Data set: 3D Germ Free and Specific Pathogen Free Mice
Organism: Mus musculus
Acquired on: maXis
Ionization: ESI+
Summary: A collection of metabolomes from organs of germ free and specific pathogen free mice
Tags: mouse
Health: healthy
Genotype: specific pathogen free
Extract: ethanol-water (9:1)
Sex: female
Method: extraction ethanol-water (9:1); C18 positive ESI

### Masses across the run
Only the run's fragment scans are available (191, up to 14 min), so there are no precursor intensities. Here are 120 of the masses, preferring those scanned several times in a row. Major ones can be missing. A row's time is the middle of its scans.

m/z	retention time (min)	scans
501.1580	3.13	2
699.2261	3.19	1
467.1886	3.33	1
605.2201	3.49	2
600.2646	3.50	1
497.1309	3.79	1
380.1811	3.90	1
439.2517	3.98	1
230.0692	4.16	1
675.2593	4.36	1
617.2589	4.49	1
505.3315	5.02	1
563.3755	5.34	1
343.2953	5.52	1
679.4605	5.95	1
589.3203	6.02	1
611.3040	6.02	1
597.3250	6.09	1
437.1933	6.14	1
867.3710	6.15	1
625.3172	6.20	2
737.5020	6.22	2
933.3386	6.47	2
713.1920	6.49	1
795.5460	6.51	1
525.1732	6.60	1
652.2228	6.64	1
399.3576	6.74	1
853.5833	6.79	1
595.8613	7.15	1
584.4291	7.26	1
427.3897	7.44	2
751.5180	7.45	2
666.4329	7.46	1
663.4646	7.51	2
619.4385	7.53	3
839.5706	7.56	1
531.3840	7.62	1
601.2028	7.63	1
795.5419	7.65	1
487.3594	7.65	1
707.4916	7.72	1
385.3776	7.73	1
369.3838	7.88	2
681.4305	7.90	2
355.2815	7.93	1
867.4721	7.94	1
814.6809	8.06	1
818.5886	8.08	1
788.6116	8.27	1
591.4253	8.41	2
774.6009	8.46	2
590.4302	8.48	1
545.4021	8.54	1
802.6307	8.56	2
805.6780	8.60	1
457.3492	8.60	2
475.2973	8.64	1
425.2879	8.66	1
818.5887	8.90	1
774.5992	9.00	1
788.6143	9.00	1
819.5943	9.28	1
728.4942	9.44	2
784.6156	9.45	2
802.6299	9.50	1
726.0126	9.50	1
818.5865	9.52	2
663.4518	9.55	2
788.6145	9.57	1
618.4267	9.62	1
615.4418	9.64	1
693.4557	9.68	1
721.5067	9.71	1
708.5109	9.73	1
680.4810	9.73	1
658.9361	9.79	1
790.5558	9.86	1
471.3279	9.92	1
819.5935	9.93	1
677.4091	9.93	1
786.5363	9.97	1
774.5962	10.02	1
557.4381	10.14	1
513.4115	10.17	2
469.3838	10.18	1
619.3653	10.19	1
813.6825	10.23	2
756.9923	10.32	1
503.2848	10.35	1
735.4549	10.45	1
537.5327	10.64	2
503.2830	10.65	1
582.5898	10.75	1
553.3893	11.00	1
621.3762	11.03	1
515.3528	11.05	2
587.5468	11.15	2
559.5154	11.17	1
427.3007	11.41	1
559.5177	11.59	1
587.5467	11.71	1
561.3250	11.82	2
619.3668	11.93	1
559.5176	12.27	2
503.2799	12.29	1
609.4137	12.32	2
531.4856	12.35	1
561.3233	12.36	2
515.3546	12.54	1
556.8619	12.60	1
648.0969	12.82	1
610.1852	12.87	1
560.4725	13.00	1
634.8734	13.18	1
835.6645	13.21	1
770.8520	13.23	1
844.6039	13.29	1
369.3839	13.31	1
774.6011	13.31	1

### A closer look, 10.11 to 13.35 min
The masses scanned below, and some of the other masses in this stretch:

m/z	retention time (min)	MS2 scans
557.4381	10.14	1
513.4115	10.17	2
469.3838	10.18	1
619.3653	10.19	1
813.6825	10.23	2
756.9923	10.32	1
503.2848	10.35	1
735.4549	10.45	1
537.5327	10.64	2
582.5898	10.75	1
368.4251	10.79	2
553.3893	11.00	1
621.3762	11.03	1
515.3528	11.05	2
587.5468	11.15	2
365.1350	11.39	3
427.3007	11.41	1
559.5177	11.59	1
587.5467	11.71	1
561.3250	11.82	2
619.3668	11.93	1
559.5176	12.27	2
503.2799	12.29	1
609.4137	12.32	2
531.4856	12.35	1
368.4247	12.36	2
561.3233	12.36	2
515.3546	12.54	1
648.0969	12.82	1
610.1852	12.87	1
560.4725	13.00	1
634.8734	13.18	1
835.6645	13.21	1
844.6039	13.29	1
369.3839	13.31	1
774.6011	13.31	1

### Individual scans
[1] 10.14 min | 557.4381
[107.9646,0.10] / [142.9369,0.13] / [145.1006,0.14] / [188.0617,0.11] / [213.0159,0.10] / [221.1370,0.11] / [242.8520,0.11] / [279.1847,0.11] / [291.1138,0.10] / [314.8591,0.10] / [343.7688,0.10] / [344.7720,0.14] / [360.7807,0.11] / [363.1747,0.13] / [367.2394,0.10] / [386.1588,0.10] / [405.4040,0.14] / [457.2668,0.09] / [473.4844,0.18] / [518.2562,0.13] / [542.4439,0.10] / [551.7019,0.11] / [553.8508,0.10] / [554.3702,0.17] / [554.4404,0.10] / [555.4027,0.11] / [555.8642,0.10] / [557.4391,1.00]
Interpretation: Ion formula probably C30H62NaO7+. Another ion of the same compound would help confirm this.

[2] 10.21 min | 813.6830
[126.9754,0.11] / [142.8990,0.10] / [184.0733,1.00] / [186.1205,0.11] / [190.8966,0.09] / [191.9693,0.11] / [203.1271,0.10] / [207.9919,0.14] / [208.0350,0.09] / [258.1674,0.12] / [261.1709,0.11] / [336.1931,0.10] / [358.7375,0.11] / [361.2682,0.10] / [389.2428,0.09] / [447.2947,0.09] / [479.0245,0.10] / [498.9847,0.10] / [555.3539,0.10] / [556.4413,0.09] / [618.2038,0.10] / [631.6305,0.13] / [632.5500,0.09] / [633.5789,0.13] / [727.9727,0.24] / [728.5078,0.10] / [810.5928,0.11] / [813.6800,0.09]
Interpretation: Likely the lipid SM 42:2;O2 (C47H93N2O6P, [M+H]+).

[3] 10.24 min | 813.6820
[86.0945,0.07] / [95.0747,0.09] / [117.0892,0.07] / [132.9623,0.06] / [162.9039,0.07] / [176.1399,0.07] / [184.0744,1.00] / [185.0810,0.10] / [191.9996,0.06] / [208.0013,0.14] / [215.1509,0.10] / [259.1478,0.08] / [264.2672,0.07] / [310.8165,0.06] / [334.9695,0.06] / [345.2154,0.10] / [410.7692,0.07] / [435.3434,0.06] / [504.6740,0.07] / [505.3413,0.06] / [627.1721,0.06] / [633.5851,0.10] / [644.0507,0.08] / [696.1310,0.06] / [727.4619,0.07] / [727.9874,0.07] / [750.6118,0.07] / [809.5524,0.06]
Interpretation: Lipid: SM 42:2;O2 (C47H93N2O6P, [M+H]+).
Peaks: 184.0744 C5H15NO4P+; 208.0013 C5H7NO6P+; 259.1478 C20H19+; 264.2672 C18H34N+; 505.3413 C25H50N2O6P+; 750.6118 C45H85NO5P+

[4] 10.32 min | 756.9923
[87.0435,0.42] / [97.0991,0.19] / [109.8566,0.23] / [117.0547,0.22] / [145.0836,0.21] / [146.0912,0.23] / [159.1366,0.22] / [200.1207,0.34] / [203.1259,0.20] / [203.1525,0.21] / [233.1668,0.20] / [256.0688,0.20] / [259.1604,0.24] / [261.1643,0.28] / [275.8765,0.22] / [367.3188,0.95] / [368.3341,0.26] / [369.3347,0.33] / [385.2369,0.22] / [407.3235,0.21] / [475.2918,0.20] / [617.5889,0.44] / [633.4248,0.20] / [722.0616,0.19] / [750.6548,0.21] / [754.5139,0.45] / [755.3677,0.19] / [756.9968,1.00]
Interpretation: Low-mass fragments fit 117.0547 C5H9O3+, 87.0435 C4H7O2+.

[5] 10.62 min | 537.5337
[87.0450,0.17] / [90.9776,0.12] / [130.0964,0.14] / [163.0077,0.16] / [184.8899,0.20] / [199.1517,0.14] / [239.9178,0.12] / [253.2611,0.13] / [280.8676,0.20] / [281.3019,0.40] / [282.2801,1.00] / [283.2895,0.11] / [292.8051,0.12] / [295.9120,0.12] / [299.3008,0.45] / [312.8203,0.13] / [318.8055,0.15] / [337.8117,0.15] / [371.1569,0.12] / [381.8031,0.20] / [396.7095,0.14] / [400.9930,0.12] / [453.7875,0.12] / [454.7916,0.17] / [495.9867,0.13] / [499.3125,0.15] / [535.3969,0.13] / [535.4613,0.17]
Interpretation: C34H69N2O2+; most likely C34H68N2O2 as [M+H]+. No structure assigned. Much of the strong signal is not assigned to this ion.

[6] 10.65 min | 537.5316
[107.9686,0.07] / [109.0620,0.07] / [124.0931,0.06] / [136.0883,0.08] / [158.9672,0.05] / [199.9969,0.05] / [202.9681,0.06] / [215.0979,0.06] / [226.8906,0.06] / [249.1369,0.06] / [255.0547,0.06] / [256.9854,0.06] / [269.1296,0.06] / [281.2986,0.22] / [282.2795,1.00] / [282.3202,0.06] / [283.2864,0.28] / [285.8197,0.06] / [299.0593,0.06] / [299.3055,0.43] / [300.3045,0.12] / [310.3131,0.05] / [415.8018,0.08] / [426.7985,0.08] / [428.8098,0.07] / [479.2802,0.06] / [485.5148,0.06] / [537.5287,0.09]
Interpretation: C34H69N2O2+; most likely C34H68N2O2 as [M+H]+. No structure assigned. A better scan would help confirm this.
Structure candidates for C34H68N2O2 [M+H]+, most likely first: N-[2-(hexadecanoylamino)ethyl]hexadecanamide, CCCCCCCCCCCCCCCC(=O)NCCNC(=O)CCCCCCCCCCCCCCC: 0.21; 2-hexyl-N-[2-(2-hexyldecanoylamino)ethyl]decanamide, CCCCCCCCC(CCCCCC)C(=O)NCCNC(=O)C(CCCCCC)CCCCCCCC: 0.04; not listed: 0.75
Peaks: 282.2795 C18H36NO+; 299.3055 C18H39N2O+

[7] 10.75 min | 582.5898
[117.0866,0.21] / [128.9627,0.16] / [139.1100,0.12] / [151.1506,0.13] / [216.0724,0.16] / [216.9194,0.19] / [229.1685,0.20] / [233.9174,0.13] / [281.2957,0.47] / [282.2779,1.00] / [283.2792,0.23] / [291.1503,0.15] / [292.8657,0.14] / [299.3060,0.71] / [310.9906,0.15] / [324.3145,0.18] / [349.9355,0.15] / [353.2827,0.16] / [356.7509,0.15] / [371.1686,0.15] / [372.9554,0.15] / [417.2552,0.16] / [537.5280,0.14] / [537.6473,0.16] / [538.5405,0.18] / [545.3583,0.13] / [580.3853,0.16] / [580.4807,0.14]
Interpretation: Ion formula probably C36H76N3O2+. Another ion of the same compound would help confirm this.

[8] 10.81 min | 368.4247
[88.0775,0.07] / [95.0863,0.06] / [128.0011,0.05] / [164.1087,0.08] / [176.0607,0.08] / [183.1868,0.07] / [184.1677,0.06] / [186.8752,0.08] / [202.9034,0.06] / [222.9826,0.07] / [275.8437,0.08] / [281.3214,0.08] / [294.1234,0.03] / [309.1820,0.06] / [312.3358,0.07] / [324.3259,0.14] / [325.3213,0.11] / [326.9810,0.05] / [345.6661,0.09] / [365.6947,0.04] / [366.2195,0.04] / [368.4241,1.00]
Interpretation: Ion formula probably C25H54N+.

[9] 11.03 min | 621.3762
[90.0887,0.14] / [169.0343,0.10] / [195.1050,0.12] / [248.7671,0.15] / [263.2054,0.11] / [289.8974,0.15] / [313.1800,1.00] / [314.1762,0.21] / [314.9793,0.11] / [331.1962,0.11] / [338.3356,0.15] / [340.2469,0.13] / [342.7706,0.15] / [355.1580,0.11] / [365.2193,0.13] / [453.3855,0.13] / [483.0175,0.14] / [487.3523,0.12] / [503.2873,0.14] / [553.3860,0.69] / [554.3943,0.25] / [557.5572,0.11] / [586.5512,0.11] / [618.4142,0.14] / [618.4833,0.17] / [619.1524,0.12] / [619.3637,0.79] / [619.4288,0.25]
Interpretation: Ion formula probably C36H54NaO7+.

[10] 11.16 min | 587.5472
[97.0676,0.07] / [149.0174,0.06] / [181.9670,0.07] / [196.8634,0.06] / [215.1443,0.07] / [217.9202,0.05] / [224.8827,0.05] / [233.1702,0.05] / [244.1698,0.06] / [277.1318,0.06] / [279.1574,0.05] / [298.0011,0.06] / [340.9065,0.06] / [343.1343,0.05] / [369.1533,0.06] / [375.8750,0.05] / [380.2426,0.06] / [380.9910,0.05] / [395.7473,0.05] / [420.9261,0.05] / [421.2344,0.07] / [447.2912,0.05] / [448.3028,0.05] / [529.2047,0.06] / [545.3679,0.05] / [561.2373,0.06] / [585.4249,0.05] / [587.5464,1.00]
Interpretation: Ion formula probably C36H72N2NaO2+. Another ion of the same compound would help confirm this.

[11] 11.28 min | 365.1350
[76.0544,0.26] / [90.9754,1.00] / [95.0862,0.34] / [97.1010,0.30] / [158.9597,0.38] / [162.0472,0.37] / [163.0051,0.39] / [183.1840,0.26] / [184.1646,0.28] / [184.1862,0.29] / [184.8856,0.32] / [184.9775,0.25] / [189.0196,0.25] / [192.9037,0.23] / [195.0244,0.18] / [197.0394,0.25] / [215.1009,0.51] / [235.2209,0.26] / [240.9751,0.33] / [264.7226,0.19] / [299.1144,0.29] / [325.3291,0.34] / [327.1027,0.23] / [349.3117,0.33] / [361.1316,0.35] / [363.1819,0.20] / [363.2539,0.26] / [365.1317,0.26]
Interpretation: Ion formula probably C20H22NaO5+. Much of the strong signal is not assigned to this ion.

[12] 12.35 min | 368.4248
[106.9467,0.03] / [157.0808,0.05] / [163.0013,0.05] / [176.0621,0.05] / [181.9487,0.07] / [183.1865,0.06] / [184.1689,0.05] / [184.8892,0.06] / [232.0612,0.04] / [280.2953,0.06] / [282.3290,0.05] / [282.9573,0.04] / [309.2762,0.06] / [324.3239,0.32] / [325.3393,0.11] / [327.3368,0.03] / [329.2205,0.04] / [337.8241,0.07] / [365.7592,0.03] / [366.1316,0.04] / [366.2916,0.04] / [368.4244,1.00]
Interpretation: Ion formula probably C25H54N+. A better scan would help confirm this.

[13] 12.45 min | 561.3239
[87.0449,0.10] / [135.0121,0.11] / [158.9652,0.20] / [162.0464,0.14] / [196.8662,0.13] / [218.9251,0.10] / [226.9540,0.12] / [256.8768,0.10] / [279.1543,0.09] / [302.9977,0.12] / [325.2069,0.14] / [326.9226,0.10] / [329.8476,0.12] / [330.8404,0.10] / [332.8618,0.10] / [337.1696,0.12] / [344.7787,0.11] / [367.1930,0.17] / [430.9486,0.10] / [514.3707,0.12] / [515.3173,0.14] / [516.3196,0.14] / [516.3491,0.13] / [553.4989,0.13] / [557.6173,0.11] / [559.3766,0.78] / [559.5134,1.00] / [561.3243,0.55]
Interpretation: Mass differences fit CH2O2 to 515.3173. Low-mass fragments fit 87.0449 C4H7O2+.

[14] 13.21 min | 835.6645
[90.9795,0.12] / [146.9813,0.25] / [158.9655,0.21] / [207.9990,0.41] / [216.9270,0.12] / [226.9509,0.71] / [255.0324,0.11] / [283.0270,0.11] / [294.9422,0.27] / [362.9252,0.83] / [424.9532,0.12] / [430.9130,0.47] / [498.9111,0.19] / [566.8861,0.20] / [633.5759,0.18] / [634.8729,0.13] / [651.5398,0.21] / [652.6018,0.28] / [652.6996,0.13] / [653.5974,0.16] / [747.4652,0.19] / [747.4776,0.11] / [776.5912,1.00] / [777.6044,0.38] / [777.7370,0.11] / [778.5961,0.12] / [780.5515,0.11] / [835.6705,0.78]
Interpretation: Ion formula probably C47H93N2NaO6P+.

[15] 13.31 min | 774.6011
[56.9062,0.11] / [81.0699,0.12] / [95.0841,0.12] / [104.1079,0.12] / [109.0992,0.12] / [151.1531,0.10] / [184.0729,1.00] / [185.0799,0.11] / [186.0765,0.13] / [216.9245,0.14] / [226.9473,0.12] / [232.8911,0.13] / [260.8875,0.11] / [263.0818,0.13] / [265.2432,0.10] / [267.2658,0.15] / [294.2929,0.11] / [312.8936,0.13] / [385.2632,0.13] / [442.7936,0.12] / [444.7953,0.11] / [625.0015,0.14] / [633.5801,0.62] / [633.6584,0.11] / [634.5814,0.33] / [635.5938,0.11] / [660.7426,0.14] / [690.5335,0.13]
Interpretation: Composition C43H85NO8P+; not identified further. Class: Glycerophospholipids.
Peaks: 81.0699 C6H9+; 104.1079 C5H14NO+; 184.0729 C5H15NO4P+; 185.0799 C9H13O4+; 263.0818 C14H16O3P+; 633.5801 C41H77O4+ loss of C2H8NO4P; 635.5938 C41H79O4+ loss of C2H6NO4P; 690.5335 C42H75O5P+•

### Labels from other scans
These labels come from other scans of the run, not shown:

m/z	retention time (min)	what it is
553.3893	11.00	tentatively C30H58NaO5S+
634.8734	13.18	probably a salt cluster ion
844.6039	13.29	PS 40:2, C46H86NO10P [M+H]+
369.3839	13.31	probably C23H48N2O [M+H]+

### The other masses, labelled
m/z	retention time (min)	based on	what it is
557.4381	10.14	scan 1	tentatively C30H62NaO7+
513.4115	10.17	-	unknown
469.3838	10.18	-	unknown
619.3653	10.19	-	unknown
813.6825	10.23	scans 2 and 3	likely SM 42:2;O2, C47H93N2O6P [M+H]+
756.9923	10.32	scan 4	unknown
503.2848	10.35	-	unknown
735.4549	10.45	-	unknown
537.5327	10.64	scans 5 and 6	probably C34H68N2O2 [M+H]+ (the spectrum may be mixed)
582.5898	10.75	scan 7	tentatively C36H76N3O2+
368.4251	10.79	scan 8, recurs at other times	tentatively C25H54N+ (perhaps background, or a peak's tail)
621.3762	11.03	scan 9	tentatively C36H54NaO7+
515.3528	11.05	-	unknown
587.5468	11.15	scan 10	tentatively C36H72N2NaO2+
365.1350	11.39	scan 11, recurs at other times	tentatively C20H22NaO5+ (the spectrum may be mixed) (perhaps background, or a peak's tail)
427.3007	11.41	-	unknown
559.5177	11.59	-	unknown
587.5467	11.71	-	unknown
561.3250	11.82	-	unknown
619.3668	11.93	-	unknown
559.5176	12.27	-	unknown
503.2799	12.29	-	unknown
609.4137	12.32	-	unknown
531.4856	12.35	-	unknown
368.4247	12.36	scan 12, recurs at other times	tentatively C25H54N+ (perhaps background, or a peak's tail)
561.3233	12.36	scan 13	unknown
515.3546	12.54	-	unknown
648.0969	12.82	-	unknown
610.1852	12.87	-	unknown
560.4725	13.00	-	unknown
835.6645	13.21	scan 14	tentatively C47H93N2NaO6P+
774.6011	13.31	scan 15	C43H85NO8P+